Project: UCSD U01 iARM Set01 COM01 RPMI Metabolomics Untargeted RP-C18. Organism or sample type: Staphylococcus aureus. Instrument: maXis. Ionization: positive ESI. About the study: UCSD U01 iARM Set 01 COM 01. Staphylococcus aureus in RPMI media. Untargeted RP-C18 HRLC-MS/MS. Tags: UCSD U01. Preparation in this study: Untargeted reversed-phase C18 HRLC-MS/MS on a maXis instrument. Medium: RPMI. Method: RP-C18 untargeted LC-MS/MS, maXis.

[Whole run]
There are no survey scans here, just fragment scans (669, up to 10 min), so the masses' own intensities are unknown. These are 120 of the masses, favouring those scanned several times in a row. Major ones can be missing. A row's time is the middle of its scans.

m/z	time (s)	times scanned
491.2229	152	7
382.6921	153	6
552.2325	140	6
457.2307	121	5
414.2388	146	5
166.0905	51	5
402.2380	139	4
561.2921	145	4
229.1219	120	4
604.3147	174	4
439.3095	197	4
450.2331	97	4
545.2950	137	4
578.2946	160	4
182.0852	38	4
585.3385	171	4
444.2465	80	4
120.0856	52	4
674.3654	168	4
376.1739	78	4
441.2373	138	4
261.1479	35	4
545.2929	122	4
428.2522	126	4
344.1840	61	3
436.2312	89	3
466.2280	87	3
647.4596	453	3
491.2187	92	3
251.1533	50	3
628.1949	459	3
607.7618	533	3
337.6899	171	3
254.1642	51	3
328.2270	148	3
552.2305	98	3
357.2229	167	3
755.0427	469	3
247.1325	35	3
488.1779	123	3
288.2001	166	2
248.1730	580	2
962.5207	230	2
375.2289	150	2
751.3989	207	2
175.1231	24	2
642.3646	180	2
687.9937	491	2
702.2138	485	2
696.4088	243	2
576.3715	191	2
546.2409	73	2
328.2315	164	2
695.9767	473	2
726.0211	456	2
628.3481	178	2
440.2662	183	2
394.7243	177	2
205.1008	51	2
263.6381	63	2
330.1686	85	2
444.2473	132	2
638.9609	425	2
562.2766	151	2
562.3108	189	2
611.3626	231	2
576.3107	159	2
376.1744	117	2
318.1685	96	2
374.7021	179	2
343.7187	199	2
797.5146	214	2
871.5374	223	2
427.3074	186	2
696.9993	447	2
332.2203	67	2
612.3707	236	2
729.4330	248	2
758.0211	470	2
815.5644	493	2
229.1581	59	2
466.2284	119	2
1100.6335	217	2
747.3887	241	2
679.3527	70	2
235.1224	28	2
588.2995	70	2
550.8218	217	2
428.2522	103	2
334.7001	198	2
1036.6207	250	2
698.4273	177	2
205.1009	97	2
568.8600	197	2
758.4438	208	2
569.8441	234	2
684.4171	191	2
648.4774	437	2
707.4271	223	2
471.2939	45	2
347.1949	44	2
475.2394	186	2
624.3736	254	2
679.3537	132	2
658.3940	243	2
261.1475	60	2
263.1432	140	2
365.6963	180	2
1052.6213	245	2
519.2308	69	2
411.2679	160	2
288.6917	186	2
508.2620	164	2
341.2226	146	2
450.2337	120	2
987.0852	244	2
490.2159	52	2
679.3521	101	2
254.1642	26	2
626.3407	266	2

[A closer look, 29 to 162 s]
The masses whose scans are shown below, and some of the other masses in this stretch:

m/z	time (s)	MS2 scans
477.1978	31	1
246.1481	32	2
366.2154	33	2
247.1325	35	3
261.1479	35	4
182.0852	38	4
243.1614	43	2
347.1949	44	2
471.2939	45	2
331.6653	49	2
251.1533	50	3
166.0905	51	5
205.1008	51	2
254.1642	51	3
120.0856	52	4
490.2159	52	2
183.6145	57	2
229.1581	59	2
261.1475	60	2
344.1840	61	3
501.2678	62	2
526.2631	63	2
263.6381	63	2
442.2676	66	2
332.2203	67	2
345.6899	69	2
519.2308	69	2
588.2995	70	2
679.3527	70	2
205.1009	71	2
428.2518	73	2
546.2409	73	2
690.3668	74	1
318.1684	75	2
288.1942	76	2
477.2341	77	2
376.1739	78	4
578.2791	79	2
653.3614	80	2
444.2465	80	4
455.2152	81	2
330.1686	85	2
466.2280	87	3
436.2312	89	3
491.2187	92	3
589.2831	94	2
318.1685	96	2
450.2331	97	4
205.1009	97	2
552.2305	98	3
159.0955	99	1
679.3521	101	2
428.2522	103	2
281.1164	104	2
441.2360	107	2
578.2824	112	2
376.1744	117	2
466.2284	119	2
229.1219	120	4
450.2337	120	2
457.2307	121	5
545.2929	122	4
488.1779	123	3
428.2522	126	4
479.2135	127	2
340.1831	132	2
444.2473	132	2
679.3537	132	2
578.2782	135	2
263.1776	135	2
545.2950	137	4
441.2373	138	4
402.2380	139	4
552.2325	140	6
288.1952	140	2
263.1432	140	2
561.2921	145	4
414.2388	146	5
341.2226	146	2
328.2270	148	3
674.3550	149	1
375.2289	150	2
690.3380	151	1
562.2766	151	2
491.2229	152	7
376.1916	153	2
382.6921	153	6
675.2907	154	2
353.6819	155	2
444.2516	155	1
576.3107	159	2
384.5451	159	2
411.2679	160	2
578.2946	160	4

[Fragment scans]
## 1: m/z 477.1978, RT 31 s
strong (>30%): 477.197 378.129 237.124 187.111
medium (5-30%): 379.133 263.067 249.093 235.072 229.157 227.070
Ion formula probably C20H30N4NaO8+. The call may need more than this one scan. Estimated probability 0.56.
Structure candidates for C20H30N4O8 [M+Na]+, most likely first:
- CC(C)C(NC(=O)C1CCCN1C(=O)C(CCC(=O)O)NC(=O)C1CCC(=O)N1)C(=O)O (in silico) 0.10
- not listed 0.90

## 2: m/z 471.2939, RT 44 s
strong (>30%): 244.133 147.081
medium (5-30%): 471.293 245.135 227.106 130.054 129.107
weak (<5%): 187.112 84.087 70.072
Ion formula probably C21H39N6O6+. Estimated probability 0.80.
Peak assignments:
- 471.293: C21H39N6O6+ (precursor)
- 244.133: C15H18NO2+
- 147.081: C10H11O+

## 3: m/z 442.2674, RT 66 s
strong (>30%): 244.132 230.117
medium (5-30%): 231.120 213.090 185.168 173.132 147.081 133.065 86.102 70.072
Ion C20H36N5O6+, likely [M+H]+ of C20H35N5O6; structure open. Estimated probability 0.94.
Structure candidates for C20H35N5O6 [M+H]+, most likely first:
- CCC(C)C(N)C(=O)NC(C(=O)N1CCCC1C(=O)NC(CC(N)=O)C(=O)O)C(C)C (in silico) 0.08
- CC(C)CC(N)C(=O)NC(C(=O)N1CCCC1C(=O)NC(CC(N)=O)C(=O)O)C(C)C (in silico) 0.04
- not listed 0.88
Peak assignments:
- 230.117: C14H16NO2+
- 213.090: C14H13O2+
- 173.132: C13H17+
- 147.081: C10H11O+
- 133.065: C9H9O+

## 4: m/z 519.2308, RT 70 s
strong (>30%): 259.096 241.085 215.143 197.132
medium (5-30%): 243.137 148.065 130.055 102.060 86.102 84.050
Ion C21H35N4O11+, likely [M+H]+ of C21H34N4O11; structure open. Estimated probability 0.95.
Structure candidates for C21H34N4O11 [M+H]+, most likely first:
- CC(C)CC(NC(=O)C(N)CCC(=O)O)C(=O)NC(CCC(=O)O)C(=O)NC(CCC(=O)O)C(=O)O (in silico) 0.15
- not listed 0.85
Peak assignments:
- 243.137: C16H19O2+
- 241.085: C15H13O3+
- 215.143: C15H19O+
- 197.132: C15H17+

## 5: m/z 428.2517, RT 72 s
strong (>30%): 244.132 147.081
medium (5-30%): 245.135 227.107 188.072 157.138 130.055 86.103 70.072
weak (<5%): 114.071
Ion C19H34N5O6+, likely [M+H]+ of C19H33N5O6; structure open. Estimated probability 0.97. Class: Polypeptides.
Structure candidates for C19H33N5O6 [M+H]+, most likely first:
- CCC(C)C(NC(=O)C(C)N)C(=O)N1CCCC1C(=O)NC(CCC(N)=O)C(=O)O (in silico) 0.13
- CC(C)CC(NC(=O)C(C)N)C(=O)N1CCCC1C(=O)NC(CCC(N)=O)C(=O)O (in silico) 0.08
- not listed 0.79
Peak assignments:
- 227.107: C15H15O2+
- 188.072: C11H10NO2+
- 147.081: C10H11O+

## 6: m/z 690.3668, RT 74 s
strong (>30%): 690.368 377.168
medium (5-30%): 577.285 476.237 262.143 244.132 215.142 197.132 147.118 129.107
Ion C29H52N7O12+, likely [M+H]+ of C29H51N7O12; structure open. Estimated probability 0.98.
Peak assignments:
- 690.368: C29H52N7O12+ (precursor)
- 476.237: C19H34N5O9+
- 215.142: C15H19O+
- 197.132: C15H17+
- 147.118: C11H15+

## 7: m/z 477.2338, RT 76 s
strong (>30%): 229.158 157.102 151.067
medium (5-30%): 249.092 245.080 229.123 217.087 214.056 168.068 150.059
Ion formula probably C20H37N4O7S+. A better scan would help confirm this. Estimated probability 0.63.
Peak assignments:
- 229.158: C16H21O+
- 229.123: C15H17O2+
- 217.087: C13H13O3+
- 168.068: C5H14NO3S+
- 157.102: C12H13+
- 150.059: C5H12NO2S+

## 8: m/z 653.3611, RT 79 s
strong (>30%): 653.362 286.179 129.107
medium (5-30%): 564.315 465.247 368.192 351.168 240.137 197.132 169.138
Ion C29H49N8O9+, likely [M+H]+ of C29H48N8O9; structure open. Estimated probability 0.96.
Structure candidates for C29H48N8O9 [M+H]+, most likely first:
- CC(NC(=O)C(NC(=O)C1CCCN1C(=O)C(CCCCN)NC(=O)C(CCC(N)=O)NC(=O)C1CCC(=O)N1)C(C)C)C(=O)O (in silico) 0.14
- not listed 0.86
Peak assignments:
- 653.362: C29H49N8O9+ (precursor)
- 564.315: C26H42N7O7+ loss of C3H7NO2
- 197.132: C15H17+

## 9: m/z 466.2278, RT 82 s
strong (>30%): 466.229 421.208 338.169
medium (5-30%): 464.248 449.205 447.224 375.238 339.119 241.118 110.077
Ion C19H33N5NaO7+, likely [M+Na]+ of C19H33N5O7; structure open. Estimated probability 0.80.
Peak assignments:
- 466.229: C19H33N5NaO7+ (precursor)
- 449.205: C19H30N4NaO7+ loss of NH3
- 421.208: C18H30N4NaO6+ loss of CH3NO
- 375.238: C18H32N4NaO3+ loss of CHNO4

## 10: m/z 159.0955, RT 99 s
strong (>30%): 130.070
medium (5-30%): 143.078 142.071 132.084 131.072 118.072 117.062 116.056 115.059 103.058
Precursor ion composition C7H15N2S+; no structure assigned.
Peak assignments:
- 132.084: C6H14NS+ loss of HCN
- 130.070: C6H12NS+ loss of CH3N
- 115.059: C6H11S+ loss of CH4N2
- 103.058: C5H11S+ loss of C2H4N2

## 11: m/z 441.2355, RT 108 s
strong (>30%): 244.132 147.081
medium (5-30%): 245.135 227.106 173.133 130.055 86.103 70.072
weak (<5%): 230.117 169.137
Ion C20H33N4O7+, likely [M+H]+ of C20H32N4O7; structure open. Estimated probability 0.82.
Peak assignments:
- 244.132: C15H18NO2+ loss of C5H15N3O5
- 227.106: C15H15O2+
- 173.133: C13H17+
- 147.081: C10H11O+

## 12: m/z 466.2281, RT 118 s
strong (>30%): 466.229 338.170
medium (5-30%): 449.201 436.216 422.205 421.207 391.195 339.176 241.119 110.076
Ion C19H33N5NaO7+, likely [M+Na]+ of C19H33N5O7; structure open. Estimated probability 0.93.
Peak assignments:
- 466.229: C19H33N5NaO7+ (precursor)
- 449.201: C19H30N4NaO7+ loss of NH3
- 436.216: C18H31N5NaO6+ loss of CH2O
- 421.207: C18H30N4NaO6+ loss of CH3NO
- 391.195: C17H28N4NaO5+ loss of C2H5NO2

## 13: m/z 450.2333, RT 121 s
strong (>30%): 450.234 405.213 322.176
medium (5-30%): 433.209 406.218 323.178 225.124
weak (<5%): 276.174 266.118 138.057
Ion C19H33N5NaO6+, likely [M+Na]+ of C19H33N5O6; structure open. Estimated probability 0.95.
Structure candidates for C19H33N5O6 [M+Na]+, most likely first:
- CC(C)CC(NC(=O)C(C)N)C(=O)N1CCCC1C(=O)NC(CCC(N)=O)C(=O)O (in silico) 0.14
- CCC(C)C(NC(=O)C(C)N)C(=O)N1CCCC1C(=O)NC(CCC(N)=O)C(=O)O (in silico) 0.05
- not listed 0.81
Peak assignments:
- 450.234: C19H33N5NaO6+ (precursor)
- 433.209: C19H30N4NaO6+ loss of NH3
- 405.213: C18H30N4NaO5+ loss of CH3NO
- 266.118: C17H16NO2+
- 138.057: C7H8NO2+

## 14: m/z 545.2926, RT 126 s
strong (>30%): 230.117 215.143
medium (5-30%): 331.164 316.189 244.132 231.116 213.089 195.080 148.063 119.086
Ion C23H41N6O9+, likely [M+H]+ of C23H40N6O9; structure open. A better scan would help confirm this. Estimated probability 0.71.
Peak assignments:
- 331.164: C13H23N4O6+
- 231.116: C18H15+
- 230.117: C14H16NO2+
- 215.143: C15H19O+
- 195.080: C14H11O+
- 119.086: C9H11+

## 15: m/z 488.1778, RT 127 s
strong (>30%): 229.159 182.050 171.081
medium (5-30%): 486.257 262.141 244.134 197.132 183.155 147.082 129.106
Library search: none. No formula scored well.

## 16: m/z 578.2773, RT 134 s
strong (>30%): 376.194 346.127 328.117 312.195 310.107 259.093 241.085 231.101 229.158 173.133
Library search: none. Candidate ion formulas, none certain: C33H40NO8+ 0.33.

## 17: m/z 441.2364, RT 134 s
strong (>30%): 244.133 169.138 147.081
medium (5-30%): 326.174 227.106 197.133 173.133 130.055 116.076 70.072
Ion C20H33N4O7+, likely [M+H]+ of C20H32N4O7; structure open. A better scan would help confirm this. Estimated probability 0.73.
Peak assignments:
- 244.133: C15H18NO2+ loss of C5H15N3O5
- 227.106: C15H15O2+
- 197.133: C15H17+
- 173.133: C13H17+
- 147.081: C10H11O+

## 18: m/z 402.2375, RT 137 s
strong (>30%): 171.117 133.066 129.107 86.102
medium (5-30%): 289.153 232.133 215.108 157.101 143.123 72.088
Ion formula probably C17H32N5O6+. The call may need more than this one scan. Estimated probability 0.77.
Peak assignments:
- 232.133: C14H18NO2+
- 215.108: C14H15O2+
- 171.117: C13H15+
- 157.101: C12H13+
- 133.066: C9H9O+

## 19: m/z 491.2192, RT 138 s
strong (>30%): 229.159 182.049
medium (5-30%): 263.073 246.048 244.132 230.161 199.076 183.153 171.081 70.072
Ion C20H35N4O8S+, likely [M+H]+ of C20H34N4O8S; structure open. Estimated probability 0.88. Class: Polypeptides. A better scan would help confirm this.
Peak assignments:
- 229.159: C16H21O+
- 182.049: C5H12NO4S+
- 171.081: C12H11O+

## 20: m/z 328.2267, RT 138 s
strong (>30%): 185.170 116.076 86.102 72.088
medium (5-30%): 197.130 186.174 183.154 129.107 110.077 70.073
Ion formula probably C16H30N3O4+. Some main peaks are unassigned, so the spectrum may be mixed.

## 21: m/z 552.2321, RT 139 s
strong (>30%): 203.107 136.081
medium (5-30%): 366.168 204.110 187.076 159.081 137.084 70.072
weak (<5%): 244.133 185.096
Ion C24H34N5O10+, likely [M+H]+ of C24H33N5O10; structure open. Estimated probability 0.93. Class: Polypeptides. A better scan would help confirm this.
Structure candidates for C24H33N5O10 [M+H]+, most likely first:
- CC(NC(=O)C(N)CC(=O)O)C(=O)NC(Cc1ccc(O)cc1)C(=O)N1CCCC1C(=O)NC(CO)C(=O)O 0.49
- not listed 0.51
Peak assignments:
- 203.107: C13H15O2+
- 187.076: C12H11O2+
- 159.081: C11H11O+

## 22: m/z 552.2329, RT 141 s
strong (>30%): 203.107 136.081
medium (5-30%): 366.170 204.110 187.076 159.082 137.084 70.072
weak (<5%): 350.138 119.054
Ion C24H34N5O10+, likely [M+H]+ of C24H33N5O10; structure open. A better scan would help confirm this. Estimated probability 0.93.
Structure candidates for C24H33N5O10 [M+H]+, most likely first:
- CC(NC(=O)C(N)CC(=O)O)C(=O)NC(Cc1ccc(O)cc1)C(=O)N1CCCC1C(=O)NC(CO)C(=O)O 0.49
- not listed 0.51
Peak assignments:
- 203.107: C13H15O2+
- 187.076: C12H11O2+
- 159.082: C11H11O+

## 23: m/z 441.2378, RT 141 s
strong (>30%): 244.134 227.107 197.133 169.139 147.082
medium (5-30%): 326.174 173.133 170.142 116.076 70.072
Ion formula probably C20H33N4O7+. A better scan would help confirm this. Estimated probability 0.63.
Peak assignments:
- 244.134: C15H18NO2+ loss of C5H15N3O5
- 227.107: C15H15O2+
- 197.133: C15H17+
- 173.133: C13H17+
- 147.082: C10H11O+

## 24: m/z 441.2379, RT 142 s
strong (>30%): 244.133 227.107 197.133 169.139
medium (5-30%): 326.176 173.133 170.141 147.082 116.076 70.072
Ion formula probably C20H33N4O7+. A better scan would help confirm this. Estimated probability 0.62.
Peak assignments:
- 244.133: C15H18NO2+ loss of C5H15N3O5
- 227.107: C15H15O2+
- 197.133: C15H17+
- 173.133: C13H17+
- 147.082: C10H11O+

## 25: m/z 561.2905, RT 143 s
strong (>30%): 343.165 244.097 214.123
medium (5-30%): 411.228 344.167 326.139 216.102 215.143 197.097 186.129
Ion formula probably C23H41N6O10+. The call may need more than this one scan. Estimated probability 0.60.
Peak assignments:
- 343.165: C14H23N4O6+
- 244.097: C14H14NO3+
- 216.102: C13H14NO2+
- 215.143: C15H19O+
- 214.123: C14H16NO+
- 197.097: C14H13O+
- 186.129: C13H16N+

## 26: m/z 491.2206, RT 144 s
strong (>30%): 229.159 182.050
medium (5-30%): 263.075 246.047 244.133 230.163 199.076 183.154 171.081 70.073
Ion formula probably C20H35N4O8S+. A better scan would help confirm this. Estimated probability 0.65.
Peak assignments:
- 244.133: C15H18NO2+
- 229.159: C16H21O+
- 182.050: C5H12NO4S+
- 171.081: C12H11O+

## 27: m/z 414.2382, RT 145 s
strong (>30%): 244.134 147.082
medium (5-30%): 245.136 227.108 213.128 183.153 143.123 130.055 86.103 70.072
Ion C18H32N5O6+, likely [M+H]+ of C18H31N5O6; structure open. Estimated probability 0.91.
Structure candidates for C18H31N5O6 [M+H]+, most likely first:
- CCC(C)C(NC(=O)CN)C(=O)N1CCCC1C(=O)NC(CCC(N)=O)C(=O)O (in silico) 0.11
- CC(C)CC(NC(=O)CN)C(=O)N1CCCC1C(=O)NC(CCC(N)=O)C(=O)O (in silico) 0.05
- not listed 0.84
Peak assignments:
- 244.134: C15H18NO2+
- 227.108: C15H15O2+
- 213.128: C15H17O+
- 147.082: C10H11O+

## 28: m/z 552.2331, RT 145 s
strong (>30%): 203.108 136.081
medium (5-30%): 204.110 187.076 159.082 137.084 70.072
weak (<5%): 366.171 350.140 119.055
Ion C24H34N5O10+, likely [M+H]+ of C24H33N5O10; structure open. Estimated probability 0.88. Class: Polypeptides. A better scan would help confirm this.
Structure candidates for C24H33N5O10 [M+H]+, most likely first:
- CC(NC(=O)C(N)CC(=O)O)C(=O)NC(Cc1ccc(O)cc1)C(=O)N1CCCC1C(=O)NC(CO)C(=O)O 0.44
- not listed 0.56
Peak assignments:
- 366.171: C22H24NO4+ loss of C2H10N4O6
- 203.108: C13H15O2+
- 187.076: C12H11O2+
- 159.082: C11H11O+

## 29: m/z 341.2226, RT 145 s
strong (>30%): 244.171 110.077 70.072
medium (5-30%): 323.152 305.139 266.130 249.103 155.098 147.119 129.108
Ion formula probably C16H29N4O4+. A better scan would help confirm this. Some main peaks are unassigned, so the spectrum may be mixed.

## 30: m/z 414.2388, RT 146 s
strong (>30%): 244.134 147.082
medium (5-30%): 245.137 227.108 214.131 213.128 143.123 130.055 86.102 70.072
Ion C18H32N5O6+, likely [M+H]+ of C18H31N5O6; structure open. A better scan would help confirm this. Estimated probability 0.92.
Structure candidates for C18H31N5O6 [M+H]+, most likely first:
- CCC(C)C(NC(=O)CN)C(=O)N1CCCC1C(=O)NC(CCC(N)=O)C(=O)O (in silico) 0.10
- CC(C)CC(NC(=O)CN)C(=O)N1CCCC1C(=O)NC(CCC(N)=O)C(=O)O (in silico) 0.04
- not listed 0.86
Peak assignments:
- 244.134: C15H18NO2+
- 227.108: C15H15O2+
- 213.128: C15H17O+
- 147.082: C10H11O+

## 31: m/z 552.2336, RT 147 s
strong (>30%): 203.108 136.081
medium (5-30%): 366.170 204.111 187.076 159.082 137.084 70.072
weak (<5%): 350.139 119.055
Ion C24H34N5O10+, likely [M+H]+ of C24H33N5O10; structure open. A better scan would help confirm this. Estimated probability 0.70.
Structure candidates for C24H33N5O10 [M+H]+, most likely first:
- CC(NC(=O)C(N)CC(=O)O)C(=O)NC(Cc1ccc(O)cc1)C(=O)N1CCCC1C(=O)NC(CO)C(=O)O 0.34
- not listed 0.66
Peak assignments:
- 203.108: C13H15O2+
- 187.076: C12H11O2+
- 159.082: C11H11O+

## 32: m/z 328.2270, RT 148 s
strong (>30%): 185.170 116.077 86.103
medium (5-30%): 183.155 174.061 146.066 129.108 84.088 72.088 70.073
Ion formula probably C16H30N3O4+. Some main peaks are unassigned, so the spectrum may be mixed.

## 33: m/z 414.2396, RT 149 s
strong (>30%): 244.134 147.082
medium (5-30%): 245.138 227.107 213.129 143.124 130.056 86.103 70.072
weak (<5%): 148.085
Ion C18H32N5O6+, likely [M+H]+ of C18H31N5O6; structure open. A better scan would help confirm this. Estimated probability 0.80.
Structure candidates for C18H31N5O6 [M+H]+, most likely first:
- CCC(C)C(NC(=O)CN)C(=O)N1CCCC1C(=O)NC(CCC(N)=O)C(=O)O (in silico) 0.08
- CC(C)CC(NC(=O)CN)C(=O)N1CCCC1C(=O)NC(CCC(N)=O)C(=O)O (in silico) 0.04
- not listed 0.88
Peak assignments:
- 244.134: C15H18NO2+
- 227.107: C15H15O2+
- 213.129: C15H17O+
- 147.082: C10H11O+

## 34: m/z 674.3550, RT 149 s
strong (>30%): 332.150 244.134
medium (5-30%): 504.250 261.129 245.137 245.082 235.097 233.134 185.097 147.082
Ion C32H48N7O9+, likely [M+H]+ of C32H47N7O9; structure open. Estimated probability 0.75.
Peak assignments:
- 185.097: C13H13O+
- 147.082: C10H11O+

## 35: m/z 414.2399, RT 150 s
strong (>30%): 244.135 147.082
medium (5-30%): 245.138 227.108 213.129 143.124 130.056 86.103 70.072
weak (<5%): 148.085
Ion C18H32N5O6+, likely [M+H]+ of C18H31N5O6; structure open. A better scan would help confirm this. Estimated probability 0.84.
Structure candidates for C18H31N5O6 [M+H]+, most likely first:
- CCC(C)C(NC(=O)CN)C(=O)N1CCCC1C(=O)NC(CCC(N)=O)C(=O)O (in silico) 0.09
- CC(C)CC(NC(=O)CN)C(=O)N1CCCC1C(=O)NC(CCC(N)=O)C(=O)O (in silico) 0.04
- not listed 0.87
Peak assignments:
- 244.135: C15H18NO2+
- 227.108: C15H15O2+
- 213.129: C15H17O+
- 147.082: C10H11O+

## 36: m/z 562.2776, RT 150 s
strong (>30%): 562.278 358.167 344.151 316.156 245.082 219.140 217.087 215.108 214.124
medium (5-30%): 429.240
Ion formula probably C23H40N5O11+. A better scan would help confirm this. Estimated probability 0.71.
Peak assignments:
- 562.278: C23H40N5O11+ (precursor)
- 429.240: C17H37N2O10+ loss of C6H3N3O
- 358.167: C20H24NO5+
- 219.140: C14H19O2+
- 217.087: C13H13O3+
- 215.108: C14H15O2+
- 214.124: C14H16NO+

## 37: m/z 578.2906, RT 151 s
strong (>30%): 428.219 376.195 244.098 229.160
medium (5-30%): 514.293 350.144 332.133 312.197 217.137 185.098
Ion C24H44N5O9S+, likely [M+H]+ of C24H43N5O9S; structure open. A better scan would help confirm this. Estimated probability 0.72.
Peak assignments:
- 350.144: C14H24NO9+
- 332.133: C14H22NO8+
- 217.137: C10H21N2OS+
- 185.098: C13H13O+

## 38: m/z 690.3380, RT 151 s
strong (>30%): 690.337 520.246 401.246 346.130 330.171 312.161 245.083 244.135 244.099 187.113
Ion C28H48N7O13+, likely [M+H]+ of C28H47N7O13; structure open. Estimated probability 0.80.
Peak assignments:
- 690.337: C28H48N7O13+ (precursor)
- 187.113: C13H15O+

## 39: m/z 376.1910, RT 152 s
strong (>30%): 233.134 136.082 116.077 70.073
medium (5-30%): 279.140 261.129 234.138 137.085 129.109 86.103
The ion is C19H26N3O5+. Some main peaks are unassigned, so the spectrum may be mixed.

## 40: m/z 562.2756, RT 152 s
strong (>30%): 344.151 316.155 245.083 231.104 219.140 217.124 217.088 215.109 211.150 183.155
Ion C23H40N5O11+, likely [M+H]+ of C23H39N5O11; structure open. A better scan would help confirm this. Estimated probability 0.72.
Peak assignments:
- 231.104: C14H15O3+
- 219.140: C14H19O2+
- 217.124: C14H17O2+
- 215.109: C14H15O2+
- 211.150: C16H19+

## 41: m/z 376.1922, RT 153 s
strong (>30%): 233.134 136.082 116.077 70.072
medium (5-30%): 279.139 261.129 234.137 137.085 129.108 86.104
The ion is C19H26N3O5+. A better scan would help confirm this. Some main peaks are unassigned, so the spectrum may be mixed.

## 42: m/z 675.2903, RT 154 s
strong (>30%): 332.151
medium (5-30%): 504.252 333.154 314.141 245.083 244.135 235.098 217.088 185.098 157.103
Ion formula probably C27H43N6O14+. A better scan would help confirm this. Estimated probability 0.65.
Peak assignments:
- 244.135: C15H18NO2+

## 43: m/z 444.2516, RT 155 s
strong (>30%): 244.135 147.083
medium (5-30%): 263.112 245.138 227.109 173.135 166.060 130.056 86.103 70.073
Ion formula probably C19H34N5O7+. The call may need more than this one scan. Estimated probability 0.53.
Peak assignments:
- 263.112: C11H19O7+ loss of C8H15N5
- 244.135: C15H18NO2+
- 227.109: C15H15O2+
- 166.060: C7H8N3O2+

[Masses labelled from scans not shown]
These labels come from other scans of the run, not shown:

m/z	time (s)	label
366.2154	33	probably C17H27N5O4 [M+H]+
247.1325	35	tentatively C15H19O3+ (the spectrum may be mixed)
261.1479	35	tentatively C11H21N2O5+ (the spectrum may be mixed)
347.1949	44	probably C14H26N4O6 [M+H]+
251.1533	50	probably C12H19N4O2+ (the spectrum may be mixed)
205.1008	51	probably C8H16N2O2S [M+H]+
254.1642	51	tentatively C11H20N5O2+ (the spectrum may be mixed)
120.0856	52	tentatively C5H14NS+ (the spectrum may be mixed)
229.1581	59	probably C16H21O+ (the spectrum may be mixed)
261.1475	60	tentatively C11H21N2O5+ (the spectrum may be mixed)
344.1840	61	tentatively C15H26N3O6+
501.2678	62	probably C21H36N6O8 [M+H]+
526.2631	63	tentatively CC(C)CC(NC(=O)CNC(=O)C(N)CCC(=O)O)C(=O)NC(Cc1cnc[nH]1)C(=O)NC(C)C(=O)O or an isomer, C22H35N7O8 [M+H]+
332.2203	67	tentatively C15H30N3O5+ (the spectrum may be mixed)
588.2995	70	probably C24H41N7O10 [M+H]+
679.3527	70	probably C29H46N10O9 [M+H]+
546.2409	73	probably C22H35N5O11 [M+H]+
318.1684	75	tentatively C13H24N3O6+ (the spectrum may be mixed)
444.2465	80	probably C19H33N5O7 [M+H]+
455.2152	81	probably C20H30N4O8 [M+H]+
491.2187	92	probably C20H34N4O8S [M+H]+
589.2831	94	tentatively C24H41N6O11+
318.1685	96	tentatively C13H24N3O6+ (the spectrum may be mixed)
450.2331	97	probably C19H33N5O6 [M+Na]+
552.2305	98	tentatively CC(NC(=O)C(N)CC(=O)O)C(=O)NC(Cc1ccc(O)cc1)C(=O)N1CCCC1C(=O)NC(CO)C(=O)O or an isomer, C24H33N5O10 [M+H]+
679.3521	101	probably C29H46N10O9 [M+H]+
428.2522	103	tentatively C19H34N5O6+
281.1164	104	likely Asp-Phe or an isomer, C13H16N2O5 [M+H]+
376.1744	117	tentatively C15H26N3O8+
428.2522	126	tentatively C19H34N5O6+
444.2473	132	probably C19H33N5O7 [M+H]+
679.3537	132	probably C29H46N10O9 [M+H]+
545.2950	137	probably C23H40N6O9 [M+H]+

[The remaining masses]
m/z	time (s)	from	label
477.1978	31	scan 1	tentatively C20H30N4NaO8+
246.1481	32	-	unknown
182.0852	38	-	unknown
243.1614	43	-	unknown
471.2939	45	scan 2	tentatively C21H39N6O6+
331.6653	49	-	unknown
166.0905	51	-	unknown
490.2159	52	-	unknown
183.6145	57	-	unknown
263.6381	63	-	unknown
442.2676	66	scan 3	probably C20H35N5O6 [M+H]+
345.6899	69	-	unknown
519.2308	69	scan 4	probably C21H34N4O11 [M+H]+
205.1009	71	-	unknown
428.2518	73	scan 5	probably C19H33N5O6 [M+H]+
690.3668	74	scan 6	probably C29H51N7O12 [M+H]+
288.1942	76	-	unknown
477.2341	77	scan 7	tentatively C20H37N4O7S+
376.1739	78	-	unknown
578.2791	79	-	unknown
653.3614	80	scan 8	probably C29H48N8O9 [M+H]+
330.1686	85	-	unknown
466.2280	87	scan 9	probably C19H33N5O7 [M+Na]+
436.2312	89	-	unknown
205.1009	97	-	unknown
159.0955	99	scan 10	C7H15N2S+
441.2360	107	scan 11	probably C20H32N4O7 [M+H]+
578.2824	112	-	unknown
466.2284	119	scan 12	probably C19H33N5O7 [M+Na]+
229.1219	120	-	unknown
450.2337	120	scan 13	probably C19H33N5O6 [M+Na]+
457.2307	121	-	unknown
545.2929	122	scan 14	probably C23H40N6O9 [M+H]+
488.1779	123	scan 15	unknown
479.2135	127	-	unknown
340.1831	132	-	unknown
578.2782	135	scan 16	unknown
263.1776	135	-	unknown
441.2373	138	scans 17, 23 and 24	probably C20H32N4O7 [M+H]+
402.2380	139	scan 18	tentatively C17H32N5O6+
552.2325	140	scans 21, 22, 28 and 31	probably C24H33N5O10 [M+H]+
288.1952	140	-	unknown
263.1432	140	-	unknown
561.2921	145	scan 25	tentatively C23H41N6O10+
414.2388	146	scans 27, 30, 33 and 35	probably C18H31N5O6 [M+H]+
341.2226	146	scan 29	tentatively C16H29N4O4+ (the spectrum may be mixed)
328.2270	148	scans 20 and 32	tentatively C16H30N3O4+ (the spectrum may be mixed)
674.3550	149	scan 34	probably C32H47N7O9 [M+H]+
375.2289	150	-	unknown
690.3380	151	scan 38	probably C28H47N7O13 [M+H]+
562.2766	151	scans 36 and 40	probably C23H39N5O11 [M+H]+
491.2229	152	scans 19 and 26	probably C20H34N4O8S [M+H]+
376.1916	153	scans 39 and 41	probably C19H26N3O5+ (the spectrum may be mixed)
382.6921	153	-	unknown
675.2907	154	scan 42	tentatively C27H43N6O14+
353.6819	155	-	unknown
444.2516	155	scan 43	tentatively C19H34N5O7+
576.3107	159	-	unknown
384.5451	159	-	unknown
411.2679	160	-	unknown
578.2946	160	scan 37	probably C24H43N5O9S [M+H]+